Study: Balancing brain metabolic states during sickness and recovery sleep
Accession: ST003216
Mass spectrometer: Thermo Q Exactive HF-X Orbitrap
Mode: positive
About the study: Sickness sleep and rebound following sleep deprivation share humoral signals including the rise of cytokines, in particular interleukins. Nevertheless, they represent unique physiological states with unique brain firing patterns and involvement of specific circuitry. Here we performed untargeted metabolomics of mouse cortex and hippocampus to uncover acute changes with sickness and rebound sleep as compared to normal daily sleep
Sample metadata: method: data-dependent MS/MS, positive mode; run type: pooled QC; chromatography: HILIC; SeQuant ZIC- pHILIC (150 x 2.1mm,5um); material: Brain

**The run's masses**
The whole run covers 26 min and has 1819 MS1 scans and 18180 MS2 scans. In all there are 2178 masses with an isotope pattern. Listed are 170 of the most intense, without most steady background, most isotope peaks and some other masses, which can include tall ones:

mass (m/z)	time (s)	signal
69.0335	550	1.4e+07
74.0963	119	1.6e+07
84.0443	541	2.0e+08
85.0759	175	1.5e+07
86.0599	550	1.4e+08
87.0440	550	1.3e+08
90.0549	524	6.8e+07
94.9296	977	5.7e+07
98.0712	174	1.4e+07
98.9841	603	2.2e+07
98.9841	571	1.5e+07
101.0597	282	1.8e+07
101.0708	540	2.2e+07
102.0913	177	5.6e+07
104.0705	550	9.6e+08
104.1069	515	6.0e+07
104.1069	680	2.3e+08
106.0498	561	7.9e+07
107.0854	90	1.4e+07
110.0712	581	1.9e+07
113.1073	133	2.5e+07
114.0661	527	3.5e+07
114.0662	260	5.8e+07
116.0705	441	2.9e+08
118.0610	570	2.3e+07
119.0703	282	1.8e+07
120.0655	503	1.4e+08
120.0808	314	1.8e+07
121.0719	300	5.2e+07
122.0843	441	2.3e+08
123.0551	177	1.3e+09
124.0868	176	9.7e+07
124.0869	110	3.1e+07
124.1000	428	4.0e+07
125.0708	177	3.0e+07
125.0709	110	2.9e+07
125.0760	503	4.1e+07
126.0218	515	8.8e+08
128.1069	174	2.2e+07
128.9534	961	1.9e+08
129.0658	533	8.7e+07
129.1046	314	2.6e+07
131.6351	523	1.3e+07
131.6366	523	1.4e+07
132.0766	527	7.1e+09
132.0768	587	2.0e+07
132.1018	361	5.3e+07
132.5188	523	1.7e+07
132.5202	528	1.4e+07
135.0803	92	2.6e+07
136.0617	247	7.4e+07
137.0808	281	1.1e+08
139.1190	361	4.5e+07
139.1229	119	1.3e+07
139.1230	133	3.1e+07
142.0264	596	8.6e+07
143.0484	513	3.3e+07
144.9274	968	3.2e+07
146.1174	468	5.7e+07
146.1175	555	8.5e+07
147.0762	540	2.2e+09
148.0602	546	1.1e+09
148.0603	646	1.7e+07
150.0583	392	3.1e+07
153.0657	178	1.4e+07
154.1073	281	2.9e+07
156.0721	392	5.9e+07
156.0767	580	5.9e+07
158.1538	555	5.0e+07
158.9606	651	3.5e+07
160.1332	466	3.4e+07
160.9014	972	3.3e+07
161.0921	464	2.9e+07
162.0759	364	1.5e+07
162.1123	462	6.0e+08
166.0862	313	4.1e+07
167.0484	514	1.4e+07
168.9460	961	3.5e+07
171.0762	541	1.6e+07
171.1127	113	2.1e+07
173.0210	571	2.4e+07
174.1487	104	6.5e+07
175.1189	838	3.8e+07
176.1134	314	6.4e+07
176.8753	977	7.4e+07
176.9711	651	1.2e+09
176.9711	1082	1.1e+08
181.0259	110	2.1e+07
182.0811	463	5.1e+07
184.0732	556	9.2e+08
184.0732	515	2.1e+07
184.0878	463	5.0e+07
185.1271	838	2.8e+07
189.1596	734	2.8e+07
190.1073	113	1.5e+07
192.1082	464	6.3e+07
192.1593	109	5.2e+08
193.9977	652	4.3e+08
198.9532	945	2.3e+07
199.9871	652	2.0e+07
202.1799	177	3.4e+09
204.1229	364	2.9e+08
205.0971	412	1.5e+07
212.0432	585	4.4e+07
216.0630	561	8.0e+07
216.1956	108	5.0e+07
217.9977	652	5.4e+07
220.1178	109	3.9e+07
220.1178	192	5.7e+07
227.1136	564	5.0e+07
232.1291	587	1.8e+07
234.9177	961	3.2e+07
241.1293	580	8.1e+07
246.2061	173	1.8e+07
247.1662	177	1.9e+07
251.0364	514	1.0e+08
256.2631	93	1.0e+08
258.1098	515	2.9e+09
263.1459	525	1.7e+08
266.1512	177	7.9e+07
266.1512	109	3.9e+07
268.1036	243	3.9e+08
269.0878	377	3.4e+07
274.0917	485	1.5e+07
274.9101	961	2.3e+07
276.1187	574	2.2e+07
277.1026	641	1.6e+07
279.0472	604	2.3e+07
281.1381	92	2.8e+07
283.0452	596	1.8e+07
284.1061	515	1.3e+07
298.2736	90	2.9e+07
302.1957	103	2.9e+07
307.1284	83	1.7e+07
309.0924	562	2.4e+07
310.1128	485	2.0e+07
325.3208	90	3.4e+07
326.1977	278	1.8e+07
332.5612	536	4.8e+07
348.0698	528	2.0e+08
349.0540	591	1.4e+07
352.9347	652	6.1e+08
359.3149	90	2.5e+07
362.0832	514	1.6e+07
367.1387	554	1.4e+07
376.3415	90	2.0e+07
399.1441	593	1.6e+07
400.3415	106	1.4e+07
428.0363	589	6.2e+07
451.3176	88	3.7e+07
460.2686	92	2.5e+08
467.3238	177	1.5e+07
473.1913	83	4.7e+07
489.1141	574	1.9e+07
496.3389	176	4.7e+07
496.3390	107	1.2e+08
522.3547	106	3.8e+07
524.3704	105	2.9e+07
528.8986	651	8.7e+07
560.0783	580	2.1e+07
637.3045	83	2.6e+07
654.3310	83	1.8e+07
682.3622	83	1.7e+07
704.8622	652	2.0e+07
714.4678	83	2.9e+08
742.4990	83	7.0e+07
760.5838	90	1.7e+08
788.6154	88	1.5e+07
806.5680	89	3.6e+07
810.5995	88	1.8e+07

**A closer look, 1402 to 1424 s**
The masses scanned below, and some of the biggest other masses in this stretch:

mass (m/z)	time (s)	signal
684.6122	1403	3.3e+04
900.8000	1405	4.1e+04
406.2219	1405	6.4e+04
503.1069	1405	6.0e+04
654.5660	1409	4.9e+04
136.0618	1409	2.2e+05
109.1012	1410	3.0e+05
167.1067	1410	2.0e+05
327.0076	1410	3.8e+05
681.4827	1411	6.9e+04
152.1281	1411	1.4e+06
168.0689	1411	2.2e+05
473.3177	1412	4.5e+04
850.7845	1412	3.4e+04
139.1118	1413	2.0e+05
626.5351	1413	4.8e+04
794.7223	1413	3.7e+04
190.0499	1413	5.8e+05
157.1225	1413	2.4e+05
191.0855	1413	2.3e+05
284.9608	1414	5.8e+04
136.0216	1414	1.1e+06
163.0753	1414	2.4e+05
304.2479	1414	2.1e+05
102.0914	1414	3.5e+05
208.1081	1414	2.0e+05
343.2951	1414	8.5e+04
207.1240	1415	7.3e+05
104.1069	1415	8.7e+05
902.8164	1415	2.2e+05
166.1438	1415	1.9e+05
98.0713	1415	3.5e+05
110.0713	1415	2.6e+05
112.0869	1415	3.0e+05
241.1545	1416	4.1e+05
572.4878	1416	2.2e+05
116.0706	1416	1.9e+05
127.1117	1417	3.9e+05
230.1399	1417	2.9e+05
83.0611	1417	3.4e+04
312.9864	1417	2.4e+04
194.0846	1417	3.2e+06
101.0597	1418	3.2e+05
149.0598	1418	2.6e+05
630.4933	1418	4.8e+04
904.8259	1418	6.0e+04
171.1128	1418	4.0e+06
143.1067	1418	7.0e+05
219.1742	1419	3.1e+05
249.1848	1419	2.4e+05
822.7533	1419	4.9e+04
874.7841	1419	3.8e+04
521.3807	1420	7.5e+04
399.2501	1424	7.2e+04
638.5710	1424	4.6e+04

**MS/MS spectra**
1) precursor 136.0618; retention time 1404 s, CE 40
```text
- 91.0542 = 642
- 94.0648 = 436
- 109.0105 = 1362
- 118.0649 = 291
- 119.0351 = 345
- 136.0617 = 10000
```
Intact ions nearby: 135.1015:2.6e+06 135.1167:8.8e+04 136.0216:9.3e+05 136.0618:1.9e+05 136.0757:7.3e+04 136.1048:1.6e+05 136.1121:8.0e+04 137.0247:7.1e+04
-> The ion is C5H6N5+. This scan alone may not settle the call. The spectrum may be mixed.

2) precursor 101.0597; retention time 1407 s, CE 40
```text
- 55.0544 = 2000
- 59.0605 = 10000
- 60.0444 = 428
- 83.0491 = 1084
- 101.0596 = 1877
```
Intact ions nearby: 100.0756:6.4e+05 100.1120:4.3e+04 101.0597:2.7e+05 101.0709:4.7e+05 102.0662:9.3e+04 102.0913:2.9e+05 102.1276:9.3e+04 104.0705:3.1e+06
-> The ion is C5H9O2+. This scan alone may not settle the call. Much of the strong signal is not assigned to this ion. The spectrum may be mixed.

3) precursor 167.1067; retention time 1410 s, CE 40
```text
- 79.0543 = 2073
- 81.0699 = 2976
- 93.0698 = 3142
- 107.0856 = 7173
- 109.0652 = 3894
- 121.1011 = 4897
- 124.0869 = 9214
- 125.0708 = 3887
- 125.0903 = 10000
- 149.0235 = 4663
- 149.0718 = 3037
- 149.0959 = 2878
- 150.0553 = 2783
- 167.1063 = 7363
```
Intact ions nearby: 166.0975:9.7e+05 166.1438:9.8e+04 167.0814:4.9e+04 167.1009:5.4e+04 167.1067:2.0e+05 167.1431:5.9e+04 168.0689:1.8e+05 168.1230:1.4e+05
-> The ion is C10H15O2+. The spectrum may be mixed.

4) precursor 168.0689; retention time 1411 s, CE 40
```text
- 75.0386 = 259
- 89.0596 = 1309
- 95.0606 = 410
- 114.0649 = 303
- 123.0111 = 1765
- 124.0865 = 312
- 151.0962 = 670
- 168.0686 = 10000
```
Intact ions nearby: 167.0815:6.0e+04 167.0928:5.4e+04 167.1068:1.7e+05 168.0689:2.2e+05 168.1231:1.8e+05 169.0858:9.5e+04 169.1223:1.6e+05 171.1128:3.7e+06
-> Losses from the precursor: C2H7N to 123.0111. Fragments with one fitting formula: 89.0596 C4H9O2+. Possible markers: 89.0596 (polyethylene glycol unit). The spectrum may be mixed.

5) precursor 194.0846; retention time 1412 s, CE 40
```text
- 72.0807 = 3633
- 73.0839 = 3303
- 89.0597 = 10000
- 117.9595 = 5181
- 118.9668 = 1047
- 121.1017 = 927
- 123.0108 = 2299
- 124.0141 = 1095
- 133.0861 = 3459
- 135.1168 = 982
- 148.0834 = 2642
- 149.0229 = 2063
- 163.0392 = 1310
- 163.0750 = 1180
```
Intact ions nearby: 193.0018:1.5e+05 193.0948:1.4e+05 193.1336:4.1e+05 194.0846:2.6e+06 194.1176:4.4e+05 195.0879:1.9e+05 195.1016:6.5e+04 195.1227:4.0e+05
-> Ion formula probably C7H16NO3S+. Estimated probability 0.73.
Assigned peaks:
- 72.0807 C4H10N+ (loss of C3H6O3S)
- 89.0597 C4H9O2+ (loss of C3H7NOS)
- 123.0108 C3H7O3S+ (loss of C4H9N)
- 133.0861 C6H13O3+ (loss of CH3NS)

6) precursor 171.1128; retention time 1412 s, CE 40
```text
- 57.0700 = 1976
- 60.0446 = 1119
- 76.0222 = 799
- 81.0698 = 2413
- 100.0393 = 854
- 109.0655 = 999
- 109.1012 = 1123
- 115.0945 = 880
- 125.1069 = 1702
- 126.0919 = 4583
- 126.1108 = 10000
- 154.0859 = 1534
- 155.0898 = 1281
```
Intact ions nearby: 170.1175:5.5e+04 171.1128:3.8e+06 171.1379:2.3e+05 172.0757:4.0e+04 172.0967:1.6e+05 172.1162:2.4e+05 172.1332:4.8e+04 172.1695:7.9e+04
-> Ion C8H15N2O2+, likely [M+H]+ of C8H14N2O2; structure open. Estimated probability 0.79.
Chance of each structure for C8H14N2O2 [M+H]+:
- Levetiracetam, CCC(C(N)=O)N1CCCC1=O 24%
- other 76%
Assigned peaks:
- 57.0700 C4H9+ (loss of C4H6N2O2)
- 60.0446 C2H6NO+ (loss of C6H9NO)
- 81.0698 C6H9+ (loss of C2H6N2O2)
- 100.0393 C4H6NO2+ (loss of C4H9N)
- 109.0655 C7H9O+ (loss of CH6N2O)
- 125.1069 C7H13N2+ (loss of CH2O2)
- 126.0919 C7H12NO+ (loss of CH3NO)
- 154.0859 C8H12NO2+ (loss of NH3)

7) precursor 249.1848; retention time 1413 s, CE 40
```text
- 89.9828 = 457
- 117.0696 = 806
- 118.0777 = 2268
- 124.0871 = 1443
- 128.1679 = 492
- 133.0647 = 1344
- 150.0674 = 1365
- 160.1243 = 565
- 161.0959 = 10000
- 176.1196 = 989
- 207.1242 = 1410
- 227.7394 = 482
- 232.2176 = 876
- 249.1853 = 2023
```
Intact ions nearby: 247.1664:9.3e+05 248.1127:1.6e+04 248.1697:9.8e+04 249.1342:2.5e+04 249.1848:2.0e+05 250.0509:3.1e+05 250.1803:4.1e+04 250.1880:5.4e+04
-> Ion C16H25O2+, likely [M+H]+ of C16H24O2; structure open. Estimated probability 0.85.
Assigned peaks:
- 117.0696 C9H9+ (loss of C7H16O2)
- 118.0777 C9H10+•
- 133.0647 C9H9O+ (loss of C7H16O)
- 150.0674 C9H10O2+•
- 161.0959 C11H13O+ (loss of C5H12O)
- 249.1853 C16H25O2+ (precursor)

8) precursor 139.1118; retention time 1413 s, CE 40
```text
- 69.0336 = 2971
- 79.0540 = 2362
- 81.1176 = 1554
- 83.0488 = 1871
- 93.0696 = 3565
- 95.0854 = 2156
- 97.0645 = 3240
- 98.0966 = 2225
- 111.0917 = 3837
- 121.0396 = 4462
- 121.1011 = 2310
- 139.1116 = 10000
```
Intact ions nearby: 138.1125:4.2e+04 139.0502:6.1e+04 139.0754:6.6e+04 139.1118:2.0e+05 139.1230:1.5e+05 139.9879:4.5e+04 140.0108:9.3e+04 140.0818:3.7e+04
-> The ion is C9H15O+. Estimated probability 1.00. Class: Organooxygen compounds. The spectrum may be mixed.
Chance of each structure for C9H14O [M+H]+:
- Isophorone, CC1=CC(=O)CC(C)(C)C1 38%
- 3,4,5-trimethylcyclohex-2-en-1-one, CC1=CC(=O)CC(C)C1C 8%
- 3,6-dimethylcyclohept-2-en-1-one, CC1=CC(=O)CC(C)CC1 4%
- 5-ethyl-3-methylcyclohex-2-en-1-one, CCC1CC(=O)C=C(C)C1 4%
- other 46%
Assigned peaks:
- 69.0336 C4H5O+ (loss of C5H10)
- 79.0540 C6H7+ (loss of C3H8O)
- 83.0488 C5H7O+ (loss of C4H8)
- 93.0696 C7H9+ (loss of C2H6O)
- 95.0854 C7H11+ (loss of C2H4O)
- 97.0645 C6H9O+ (loss of C3H6)
- 121.1011 C9H13+ (loss of H2O)
- 139.1116 C9H15O+ (precursor)

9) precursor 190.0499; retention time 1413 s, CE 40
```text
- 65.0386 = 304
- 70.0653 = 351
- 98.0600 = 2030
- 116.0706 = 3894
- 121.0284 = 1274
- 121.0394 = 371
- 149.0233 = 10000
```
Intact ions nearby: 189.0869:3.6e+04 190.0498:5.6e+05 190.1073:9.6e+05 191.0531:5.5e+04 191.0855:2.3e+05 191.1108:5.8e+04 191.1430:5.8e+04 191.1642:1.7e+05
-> Ion formula probably C10H8NO3+. Estimated probability 0.86. The spectrum may be mixed.
Assigned peaks:
- 121.0284 C7H5O2+ (loss of C3H3NO)
- 149.0233 C8H5O3+ (loss of C2H3N)

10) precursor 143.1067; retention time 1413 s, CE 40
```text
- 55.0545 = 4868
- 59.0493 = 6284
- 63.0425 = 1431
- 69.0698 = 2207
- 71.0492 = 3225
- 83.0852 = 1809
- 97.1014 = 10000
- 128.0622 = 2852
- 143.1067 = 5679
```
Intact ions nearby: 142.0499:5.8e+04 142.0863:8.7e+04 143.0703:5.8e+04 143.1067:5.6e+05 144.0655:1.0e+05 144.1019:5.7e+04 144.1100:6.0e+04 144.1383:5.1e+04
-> Ion C8H15O2+, likely [M+H]+ of C8H14O2; structure open. Estimated probability 0.75.
Assigned peaks:
- 55.0545 C4H7+ (loss of C4H8O2)
- 59.0493 C3H7O+ (loss of C5H8O)
- 69.0698 C5H9+ (loss of C3H6O2)
- 71.0492 C4H7O+ (loss of C4H8O)
- 83.0852 C6H11+ (loss of C2H4O2)
- 97.1014 C7H13+ (loss of CH2O2)
- 143.1067 C8H15O2+ (precursor)

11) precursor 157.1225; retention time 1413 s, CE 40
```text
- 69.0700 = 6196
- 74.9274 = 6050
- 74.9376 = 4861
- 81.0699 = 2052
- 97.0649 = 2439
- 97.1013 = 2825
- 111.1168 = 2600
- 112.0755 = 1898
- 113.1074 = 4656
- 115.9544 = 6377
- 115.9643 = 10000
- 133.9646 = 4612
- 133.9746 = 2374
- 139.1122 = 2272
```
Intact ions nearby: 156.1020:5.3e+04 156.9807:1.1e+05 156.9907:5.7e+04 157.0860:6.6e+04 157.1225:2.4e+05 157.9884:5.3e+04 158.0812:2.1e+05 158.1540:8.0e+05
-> Ion C9H17O2+, likely [M+H]+ of C9H16O2; structure open. Much of the strong signal is not assigned to this ion. The spectrum may be mixed.

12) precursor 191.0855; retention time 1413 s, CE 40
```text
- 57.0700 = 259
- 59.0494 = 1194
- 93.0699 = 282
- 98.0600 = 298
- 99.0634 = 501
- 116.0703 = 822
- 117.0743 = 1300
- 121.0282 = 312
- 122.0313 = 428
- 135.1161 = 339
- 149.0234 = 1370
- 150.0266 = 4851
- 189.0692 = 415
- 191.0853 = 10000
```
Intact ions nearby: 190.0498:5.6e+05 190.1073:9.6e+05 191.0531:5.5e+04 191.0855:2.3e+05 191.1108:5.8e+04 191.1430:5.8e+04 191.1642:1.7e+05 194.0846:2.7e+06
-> Fragments with one fitting formula: 116.0703 C5H10NO2+, 98.0600 C5H8NO+, 59.0494 C3H7O+, 57.0700 C4H9+. The spectrum may be mixed.

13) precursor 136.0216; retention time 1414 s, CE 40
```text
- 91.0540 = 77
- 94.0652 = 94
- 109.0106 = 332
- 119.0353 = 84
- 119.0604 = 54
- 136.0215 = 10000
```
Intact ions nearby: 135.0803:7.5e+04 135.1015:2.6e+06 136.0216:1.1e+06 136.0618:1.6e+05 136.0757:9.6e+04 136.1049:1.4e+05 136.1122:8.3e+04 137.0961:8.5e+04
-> The ion is C7H6NS+. Estimated probability 0.96.
Assigned peaks:
- 109.0106 C6H5S+ (loss of HCN)
- 136.0215 C7H6NS+ (precursor)

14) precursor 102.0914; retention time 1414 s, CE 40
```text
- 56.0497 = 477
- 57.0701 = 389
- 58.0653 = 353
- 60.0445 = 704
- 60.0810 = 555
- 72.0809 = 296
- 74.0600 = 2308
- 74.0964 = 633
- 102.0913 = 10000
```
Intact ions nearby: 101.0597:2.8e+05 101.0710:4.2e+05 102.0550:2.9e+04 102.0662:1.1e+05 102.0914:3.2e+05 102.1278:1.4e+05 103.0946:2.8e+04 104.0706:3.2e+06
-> The ion is C5H12NO+. Estimated probability 1.00. Class: Carboxylic acids and derivatives.
Assigned peaks:
- 56.0497 C3H6N+ (loss of C2H6O)
- 57.0701 C4H9+ (loss of CH3NO)
- 58.0653 C3H8N+ (loss of C2H4O)
- 60.0445 C2H6NO+ (loss of C3H6)
- 60.0810 C3H10N+ (loss of C2H2O)
- 72.0809 C4H10N+ (loss of CH2O)
- 74.0600 C3H8NO+ (loss of C2H4)
- 74.0964 C4H12N+ (loss of CO)
- 102.0913 C5H12NO+ (precursor)

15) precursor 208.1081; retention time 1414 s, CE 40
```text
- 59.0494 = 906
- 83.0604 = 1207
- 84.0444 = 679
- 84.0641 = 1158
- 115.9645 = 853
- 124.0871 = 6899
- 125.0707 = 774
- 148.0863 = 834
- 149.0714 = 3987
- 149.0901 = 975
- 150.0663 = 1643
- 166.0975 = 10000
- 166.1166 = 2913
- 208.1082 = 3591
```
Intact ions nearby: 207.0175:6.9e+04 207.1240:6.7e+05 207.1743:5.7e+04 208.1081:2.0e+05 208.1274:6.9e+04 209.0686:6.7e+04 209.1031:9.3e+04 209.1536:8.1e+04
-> The ion is C10H14N3O2+. Estimated probability 0.99.
Assigned peaks:
- 59.0494 C3H7O+ (loss of C7H7N3O)
- 83.0604 C4H7N2+ (loss of C6H7NO2)
- 84.0444 C4H6NO+ (loss of C6H8N2O)
- 124.0871 C6H10N3+ (loss of C4H4O2)
- 125.0707 C6H9N2O+ (loss of C4H5NO)
- 148.0863 C8H10N3+ (loss of C2H4O2)
- 149.0714 C8H9N2O+ (loss of C2H5NO)
- 150.0663 C7H8N3O+ (loss of C3H6O)
- 166.0975 C8H12N3O+ (loss of C2H2O)
- 208.1082 C10H14N3O2+ (precursor)

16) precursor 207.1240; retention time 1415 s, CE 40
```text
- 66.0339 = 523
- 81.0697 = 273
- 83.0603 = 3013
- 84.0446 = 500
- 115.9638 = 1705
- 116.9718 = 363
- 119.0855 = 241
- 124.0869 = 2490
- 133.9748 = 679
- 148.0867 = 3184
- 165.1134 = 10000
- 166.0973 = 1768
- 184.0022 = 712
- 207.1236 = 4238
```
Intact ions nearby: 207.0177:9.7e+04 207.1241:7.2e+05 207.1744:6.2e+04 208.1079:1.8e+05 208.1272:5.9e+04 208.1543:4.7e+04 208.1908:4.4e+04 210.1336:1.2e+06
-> The ion is C10H15N4O+. Estimated probability 0.95.
Assigned peaks:
- 66.0339 C4H4N+ (loss of C6H11N3O)
- 83.0603 C4H7N2+ (loss of C6H8N2O)
- 84.0446 C4H6NO+ (loss of C6H9N3)
- 124.0869 C6H10N3+ (loss of C4H5NO)
- 148.0867 C8H10N3+ (loss of C2H5NO)
- 165.1134 C8H13N4+ (loss of C2H2O)
- 166.0973 C8H12N3O+ (loss of C2H3N)
- 207.1236 C10H15N4O+ (precursor)

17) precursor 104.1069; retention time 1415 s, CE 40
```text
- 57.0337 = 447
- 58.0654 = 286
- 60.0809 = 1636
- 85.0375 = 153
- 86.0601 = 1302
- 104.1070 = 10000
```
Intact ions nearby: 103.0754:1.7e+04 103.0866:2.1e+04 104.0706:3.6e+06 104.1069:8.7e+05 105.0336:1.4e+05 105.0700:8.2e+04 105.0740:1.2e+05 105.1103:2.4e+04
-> The ion is C5H14NO+. Estimated probability 1.00. Class: Organonitrogen compounds.
Assigned peaks:
- 57.0337 C3H5O+
- 58.0654 C3H8N+ (loss of C2H6O)
- 60.0809 C3H10N+ (loss of C2H4O)
- 104.1070 C5H14NO+ (precursor)

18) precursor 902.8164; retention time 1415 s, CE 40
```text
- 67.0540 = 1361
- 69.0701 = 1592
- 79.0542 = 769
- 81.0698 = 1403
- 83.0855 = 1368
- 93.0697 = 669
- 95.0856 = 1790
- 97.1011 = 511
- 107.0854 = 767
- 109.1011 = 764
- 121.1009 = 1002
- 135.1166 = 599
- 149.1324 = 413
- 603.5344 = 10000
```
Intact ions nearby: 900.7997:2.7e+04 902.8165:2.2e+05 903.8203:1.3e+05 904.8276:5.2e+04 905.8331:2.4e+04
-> [M+NH4]+ of TG 54:3, C57H104O6 (rule-based lipid annotation).
Assigned peaks:
- 67.0540 C5H7+
- 69.0701 C5H9+
- 79.0542 C6H7+
- 81.0698 C6H9+
- 83.0855 C6H11+
- 93.0697 C7H9+
- 95.0856 C7H11+
- 97.1011 C7H13+
- 107.0854 C8H11+
- 109.1011 C8H13+
- 121.1009 C9H13+
- 135.1166 C10H15+
- 149.1324 C11H17+
- 603.5344 C39H71O4+

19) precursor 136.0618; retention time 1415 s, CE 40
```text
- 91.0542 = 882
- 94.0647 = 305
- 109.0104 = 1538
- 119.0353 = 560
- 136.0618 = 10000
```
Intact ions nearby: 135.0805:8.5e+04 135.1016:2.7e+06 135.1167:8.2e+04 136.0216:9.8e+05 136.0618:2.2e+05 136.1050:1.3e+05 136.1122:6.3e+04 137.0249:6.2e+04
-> The ion is C5H6N5+. The spectrum may be mixed.

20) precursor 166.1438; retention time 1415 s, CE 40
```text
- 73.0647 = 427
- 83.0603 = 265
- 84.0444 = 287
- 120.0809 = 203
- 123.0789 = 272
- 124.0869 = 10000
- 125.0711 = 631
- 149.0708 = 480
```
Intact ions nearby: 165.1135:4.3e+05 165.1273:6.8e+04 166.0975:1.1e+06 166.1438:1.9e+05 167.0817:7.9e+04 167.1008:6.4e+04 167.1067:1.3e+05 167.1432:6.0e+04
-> Ion formula probably C7H20NO3+. This spectrum alone may not be enough to confirm it. Much of the strong signal is not assigned to this ion. The spectrum may be mixed.

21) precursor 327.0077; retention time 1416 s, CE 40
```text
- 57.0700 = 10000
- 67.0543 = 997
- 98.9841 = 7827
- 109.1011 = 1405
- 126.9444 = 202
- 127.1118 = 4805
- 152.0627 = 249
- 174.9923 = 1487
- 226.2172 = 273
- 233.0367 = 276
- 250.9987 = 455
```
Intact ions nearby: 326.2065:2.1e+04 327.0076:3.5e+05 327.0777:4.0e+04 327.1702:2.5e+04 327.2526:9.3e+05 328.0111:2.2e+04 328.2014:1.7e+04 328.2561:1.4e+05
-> Ion formula probably C9H19Cl3O4P+. Estimated probability 0.62. The spectrum may be mixed.
Assigned peaks:
- 57.0700 C4H9+
- 67.0543 C5H7+
- 109.1011 C8H13+
- 127.1118 C8H15O+

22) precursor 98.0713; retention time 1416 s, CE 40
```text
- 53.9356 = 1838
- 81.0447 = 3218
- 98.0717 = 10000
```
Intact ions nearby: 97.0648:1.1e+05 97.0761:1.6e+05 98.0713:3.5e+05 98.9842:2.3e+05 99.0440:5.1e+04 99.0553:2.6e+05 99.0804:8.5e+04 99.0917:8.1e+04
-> Ion C4H8N3+, likely [M+H]+ of C4H7N3; structure open. Estimated probability 0.83.
Assigned peaks:
- 81.0447 C4H5N2+ (loss of NH3)
- 98.0717 C4H8N3+ (precursor)

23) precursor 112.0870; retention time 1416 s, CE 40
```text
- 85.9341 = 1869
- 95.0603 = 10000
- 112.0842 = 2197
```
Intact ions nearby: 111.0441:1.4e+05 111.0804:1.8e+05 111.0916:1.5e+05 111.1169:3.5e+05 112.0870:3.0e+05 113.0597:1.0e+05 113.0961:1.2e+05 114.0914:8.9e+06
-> Ion C5H10N3+, likely [M+H]+ of C5H9N3; structure open. This scan alone may not settle the call. Estimated probability 0.90.
Chance of each structure for C5H9N3 [M+H]+:
- Histamine, NCCc1c[nH]cn1 9%
- 6-methyl-4,5-dihydropyrimidin-2-amine, CC1=NC(N)=NCC1 3%
- CN1C(=N)CCC1=N (in silico) 3%
- other 85%
Assigned peaks:
- 95.0603 C5H7N2+ (loss of NH3)

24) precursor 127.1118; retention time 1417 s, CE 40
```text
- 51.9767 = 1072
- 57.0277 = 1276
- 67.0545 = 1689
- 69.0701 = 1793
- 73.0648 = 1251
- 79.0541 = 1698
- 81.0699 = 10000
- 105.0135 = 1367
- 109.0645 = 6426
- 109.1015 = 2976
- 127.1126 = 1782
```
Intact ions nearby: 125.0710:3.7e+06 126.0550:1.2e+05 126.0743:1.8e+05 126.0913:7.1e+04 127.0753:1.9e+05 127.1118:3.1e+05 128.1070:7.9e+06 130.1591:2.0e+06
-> The ion is C8H15O+. Possibly formed in the source. Estimated probability 1.00.
Assigned peaks:
- 67.0545 C5H7+ (loss of C3H8O)
- 69.0701 C5H9+ (loss of C3H6O)
- 73.0648 C4H9O+ (loss of C4H6)
- 79.0541 C6H7+
- 81.0699 C6H9+ (loss of C2H6O)
- 109.1015 C8H13+ (loss of H2O)
- 127.1126 C8H15O+ (precursor)

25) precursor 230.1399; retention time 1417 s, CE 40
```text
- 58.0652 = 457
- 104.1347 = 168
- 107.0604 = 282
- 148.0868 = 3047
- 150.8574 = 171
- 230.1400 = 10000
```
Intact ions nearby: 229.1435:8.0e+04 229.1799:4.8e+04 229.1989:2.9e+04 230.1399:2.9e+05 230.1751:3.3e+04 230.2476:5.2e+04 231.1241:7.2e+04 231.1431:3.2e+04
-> Ion formula probably C12H16N5+. Estimated probability 0.85.
Assigned peaks:
- 58.0652 C3H8N+ (loss of C9H8N4)
- 107.0604 C6H7N2+ (loss of C6H9N3)
- 148.0868 C8H10N3+ (loss of C4H6N2)
- 230.1400 C12H16N5+ (precursor)

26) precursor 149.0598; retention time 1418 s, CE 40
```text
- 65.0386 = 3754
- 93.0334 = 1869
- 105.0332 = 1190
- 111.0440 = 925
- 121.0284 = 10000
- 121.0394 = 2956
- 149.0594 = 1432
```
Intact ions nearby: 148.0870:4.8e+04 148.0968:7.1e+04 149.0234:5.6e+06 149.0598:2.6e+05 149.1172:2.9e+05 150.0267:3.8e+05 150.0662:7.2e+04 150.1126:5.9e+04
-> The ion is C9H9O2+. Estimated probability 1.00.
Chance of each structure for C9H10O3 [M+H-H2O]+:
- Ethyl salicylate, CCOC(=O)c1ccccc1O 20%
- 2-Ethoxybenzoic acid, CCOc1ccccc1C(=O)O 3%
- other 77%
Assigned peaks:
- 65.0386 C5H5+ (loss of C4H4O2)
- 93.0334 C6H5O+ (loss of C3H4O)
- 105.0332 C7H5O+ (loss of C2H4O)
- 111.0440 C6H7O2+ (loss of C3H2)
- 121.0284 C7H5O2+ (loss of C2H4)
- 149.0594 C9H9O2+ (precursor)

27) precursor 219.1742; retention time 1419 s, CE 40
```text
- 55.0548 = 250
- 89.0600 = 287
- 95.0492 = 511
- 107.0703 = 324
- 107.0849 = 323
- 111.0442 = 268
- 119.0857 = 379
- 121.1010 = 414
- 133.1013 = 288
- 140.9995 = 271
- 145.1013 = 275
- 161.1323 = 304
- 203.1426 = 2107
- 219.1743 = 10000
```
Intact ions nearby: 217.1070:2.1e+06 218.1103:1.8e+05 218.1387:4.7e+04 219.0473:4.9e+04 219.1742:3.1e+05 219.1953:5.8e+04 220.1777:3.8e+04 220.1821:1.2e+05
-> The ion is C15H23O+. Estimated probability 1.00.
Assigned peaks:
- 55.0548 C4H7+ (loss of C11H16O)
- 95.0492 C6H7O+ (loss of C9H16)
- 107.0849 C8H11+ (loss of C7H12O)
- 119.0857 C9H11+ (loss of C6H12O)
- 121.1010 C9H13+ (loss of C6H10O)
- 133.1013 C10H13+ (loss of C5H10O)
- 145.1013 C11H13+ (loss of C4H10O)
- 161.1323 C12H17+ (loss of C3H6O)
- 203.1426 C14H19O+ (loss of CH4)
- 219.1743 C15H23O+ (precursor)

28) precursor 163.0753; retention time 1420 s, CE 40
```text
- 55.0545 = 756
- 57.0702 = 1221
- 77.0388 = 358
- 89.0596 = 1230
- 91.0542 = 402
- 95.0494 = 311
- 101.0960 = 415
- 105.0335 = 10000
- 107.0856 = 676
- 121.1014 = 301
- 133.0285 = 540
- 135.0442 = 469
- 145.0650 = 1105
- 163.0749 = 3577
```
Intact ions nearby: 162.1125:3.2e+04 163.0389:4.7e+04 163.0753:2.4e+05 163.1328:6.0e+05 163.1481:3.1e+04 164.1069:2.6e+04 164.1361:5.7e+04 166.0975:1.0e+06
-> The ion is C10H11O2+. Estimated probability 1.00.
Chance of each structure for C10H10O2 [M+H]+:
- Benzoylacetone, CC(=O)CC(=O)c1ccccc1 18%
- other 82%
Assigned peaks:
- 55.0545 C4H7+ (loss of C6H4O2)
- 91.0542 C7H7+ (loss of C3H4O2)
- 105.0335 C7H5O+ (loss of C3H6O)
- 107.0856 C8H11+ (loss of C2O2)
- 133.0285 C8H5O2+ (loss of C2H6)
- 135.0442 C8H7O2+ (loss of C2H4)
- 145.0650 C10H9O+ (loss of H2O)
- 163.0749 C10H11O2+ (precursor)

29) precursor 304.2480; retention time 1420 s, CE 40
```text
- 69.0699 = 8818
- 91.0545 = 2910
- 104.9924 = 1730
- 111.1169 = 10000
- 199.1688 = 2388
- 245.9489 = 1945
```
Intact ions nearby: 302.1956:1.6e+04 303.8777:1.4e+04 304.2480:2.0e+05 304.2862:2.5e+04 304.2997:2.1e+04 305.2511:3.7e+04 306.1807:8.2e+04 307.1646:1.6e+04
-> The ion is C16H34NO4+. Estimated probability 1.00. Class: Carboxylic acids and derivatives.
Assigned peaks:
- 69.0699 C5H9+
- 91.0545 C7H7+
- 111.1169 C8H15+ (loss of C8H19NO4)
- 199.1688 C12H23O2+ (loss of C4H11NO2)

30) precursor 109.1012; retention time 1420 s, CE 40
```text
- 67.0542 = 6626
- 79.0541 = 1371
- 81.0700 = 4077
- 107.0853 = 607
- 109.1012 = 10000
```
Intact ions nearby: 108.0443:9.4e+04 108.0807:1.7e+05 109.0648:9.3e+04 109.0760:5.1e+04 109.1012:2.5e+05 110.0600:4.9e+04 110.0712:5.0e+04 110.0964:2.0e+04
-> The ion is C8H13+. Estimated probability 1.00.
Assigned peaks:
- 67.0542 C5H7+ (loss of C3H6)
- 79.0541 C6H7+ (loss of C2H6)
- 81.0700 C6H9+ (loss of C2H4)
- 109.1012 C8H13+ (precursor)

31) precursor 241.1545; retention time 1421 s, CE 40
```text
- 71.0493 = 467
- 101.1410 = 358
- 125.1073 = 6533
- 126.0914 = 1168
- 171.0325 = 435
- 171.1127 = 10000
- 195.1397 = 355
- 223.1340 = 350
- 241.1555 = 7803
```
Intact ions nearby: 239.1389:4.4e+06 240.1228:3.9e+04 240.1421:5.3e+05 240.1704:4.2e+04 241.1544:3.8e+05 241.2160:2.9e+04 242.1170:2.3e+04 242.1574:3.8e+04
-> The ion is C12H21N2O3+. Estimated probability 0.91. Class: Carboxylic acids and derivatives.
Assigned peaks:
- 71.0493 C4H7O+ (loss of C8H14N2O2)
- 125.1073 C7H13N2+ (loss of C5H8O3)
- 126.0914 C7H12NO+ (loss of C5H9NO2)
- 171.1127 C8H15N2O2+ (loss of C4H6O)
- 241.1555 C12H21N2O3+ (precursor)

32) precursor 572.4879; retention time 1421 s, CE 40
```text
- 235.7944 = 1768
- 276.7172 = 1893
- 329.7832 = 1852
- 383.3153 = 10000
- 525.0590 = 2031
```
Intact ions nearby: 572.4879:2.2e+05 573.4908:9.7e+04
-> [M+NH4]+ of TG 30:0, C33H62O6 (rule-based lipid annotation). Sum composition; the individual chains are not resolved.
Assigned peaks:
- 383.3153 C23H43O4+ (loss of C10H23NO2)

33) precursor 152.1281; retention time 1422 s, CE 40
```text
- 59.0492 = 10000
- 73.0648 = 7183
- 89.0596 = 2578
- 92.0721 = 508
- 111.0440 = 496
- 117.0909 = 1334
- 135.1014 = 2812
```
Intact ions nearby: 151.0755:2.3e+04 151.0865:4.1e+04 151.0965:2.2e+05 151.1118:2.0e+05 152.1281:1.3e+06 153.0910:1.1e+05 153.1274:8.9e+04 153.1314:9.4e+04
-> Ion C6H18NO3+, likely [M+NH4]+ of C6H14O3; structure open. Estimated probability 0.96. Class: Organooxygen compounds.
Assigned peaks:
- 59.0492 C3H7O+
- 73.0648 C4H9O+
- 89.0596 C4H9O2+
- 117.0909 C6H13O2+ (loss of H2O + NH3)
- 135.1014 C6H15O3+ (loss of NH3)

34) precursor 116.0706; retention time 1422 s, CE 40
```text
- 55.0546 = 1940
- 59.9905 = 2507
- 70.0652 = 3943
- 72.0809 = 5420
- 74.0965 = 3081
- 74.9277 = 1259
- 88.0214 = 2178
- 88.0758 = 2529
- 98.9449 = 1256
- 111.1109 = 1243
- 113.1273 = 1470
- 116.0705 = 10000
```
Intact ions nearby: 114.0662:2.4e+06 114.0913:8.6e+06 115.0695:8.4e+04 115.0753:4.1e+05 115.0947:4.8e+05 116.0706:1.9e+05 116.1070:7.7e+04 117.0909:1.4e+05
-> The ion is C5H10NO2+. Estimated probability 0.97.
Assigned peaks:
- 55.0546 C4H7+ (loss of CH3NO2)
- 70.0652 C4H8N+ (loss of CH2O2)
- 72.0809 C4H10N+ (loss of CO2)
- 88.0758 C4H10NO+ (loss of CO)
- 116.0705 C5H10NO2+ (precursor)

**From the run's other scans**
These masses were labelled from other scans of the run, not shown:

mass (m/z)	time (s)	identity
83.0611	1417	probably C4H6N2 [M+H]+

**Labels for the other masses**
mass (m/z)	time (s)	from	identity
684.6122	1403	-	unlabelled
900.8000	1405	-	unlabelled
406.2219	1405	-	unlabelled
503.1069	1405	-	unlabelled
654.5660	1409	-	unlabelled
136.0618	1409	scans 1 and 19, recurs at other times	probably C5H6N5+ (the spectrum may be mixed) (perhaps background, or a peak's tail)
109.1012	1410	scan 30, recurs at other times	C8H13+ (perhaps background, or a peak's tail)
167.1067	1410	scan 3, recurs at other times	probably C10H15O2+ (the spectrum may be mixed) (perhaps background, or a peak's tail)
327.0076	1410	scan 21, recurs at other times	tentatively C9H19Cl3O4P+ (the spectrum may be mixed) (perhaps background, or a peak's tail)
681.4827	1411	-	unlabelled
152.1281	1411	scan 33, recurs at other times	probably C6H14O3 [M+NH4]+ (perhaps background, or a peak's tail)
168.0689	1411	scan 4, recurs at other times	unlabelled (perhaps background, or a peak's tail)
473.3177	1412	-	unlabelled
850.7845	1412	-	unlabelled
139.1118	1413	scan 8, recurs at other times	C9H15O+ (the spectrum may be mixed) (perhaps background, or a peak's tail)
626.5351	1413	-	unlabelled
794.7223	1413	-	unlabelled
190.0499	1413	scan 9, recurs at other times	tentatively C10H8NO3+ (the spectrum may be mixed) (perhaps background, or a peak's tail)
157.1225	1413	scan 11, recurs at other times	probably C9H16O2 [M+H]+ (the spectrum may be mixed) (perhaps background, or a peak's tail)
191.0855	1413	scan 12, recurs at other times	unlabelled (perhaps background, or a peak's tail)
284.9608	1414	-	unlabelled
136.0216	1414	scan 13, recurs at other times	C7H6NS+ (perhaps background, or a peak's tail)
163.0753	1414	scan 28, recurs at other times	C10H11O2+ (perhaps background, or a peak's tail)
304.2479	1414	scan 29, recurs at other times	C16H34NO4+ (perhaps background, or a peak's tail)
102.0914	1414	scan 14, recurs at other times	C5H12NO+ (perhaps background, or a peak's tail)
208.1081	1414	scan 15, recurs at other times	C10H14N3O2+ (perhaps background, or a peak's tail)
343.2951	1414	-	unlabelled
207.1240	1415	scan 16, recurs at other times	C10H15N4O+ (perhaps background, or a peak's tail)
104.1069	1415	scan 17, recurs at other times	C5H14NO+ (perhaps background, or a peak's tail)
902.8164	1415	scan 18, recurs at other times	TG 54:3, C57H104O6 [M+NH4]+ (perhaps background, or a peak's tail)
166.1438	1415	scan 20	tentatively C7H20NO3+ (the spectrum may be mixed)
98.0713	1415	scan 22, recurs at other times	probably C4H7N3 [M+H]+ (perhaps background, or a peak's tail)
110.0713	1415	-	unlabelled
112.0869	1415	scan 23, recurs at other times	probably C5H9N3 [M+H]+ (perhaps background, or a peak's tail)
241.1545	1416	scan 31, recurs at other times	C12H21N2O3+ (perhaps background, or a peak's tail)
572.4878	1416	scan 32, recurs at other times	TG 30:0, C33H62O6 [M+NH4]+ (perhaps background, or a peak's tail)
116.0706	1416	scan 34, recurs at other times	C5H10NO2+ (perhaps background, or a peak's tail)
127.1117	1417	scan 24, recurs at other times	C8H15O+ (perhaps background, or a peak's tail)
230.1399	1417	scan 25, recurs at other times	tentatively C12H16N5+ (perhaps background, or a peak's tail)
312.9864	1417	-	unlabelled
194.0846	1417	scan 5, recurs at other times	tentatively C7H16NO3S+ (perhaps background, or a peak's tail)
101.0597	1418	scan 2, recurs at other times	probably C5H9O2+ (the spectrum may be mixed) (perhaps background, or a peak's tail)
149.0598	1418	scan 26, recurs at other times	C9H9O2+ (perhaps background, or a peak's tail)
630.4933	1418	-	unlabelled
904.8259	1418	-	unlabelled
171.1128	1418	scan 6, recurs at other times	probably C8H14N2O2 [M+H]+ (perhaps background, or a peak's tail)
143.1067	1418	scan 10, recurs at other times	probably C8H14O2 [M+H]+ (perhaps background, or a peak's tail)
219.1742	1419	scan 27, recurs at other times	C15H23O+ (perhaps background, or a peak's tail)
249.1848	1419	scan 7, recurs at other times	probably C16H24O2 [M+H]+ (perhaps background, or a peak's tail)
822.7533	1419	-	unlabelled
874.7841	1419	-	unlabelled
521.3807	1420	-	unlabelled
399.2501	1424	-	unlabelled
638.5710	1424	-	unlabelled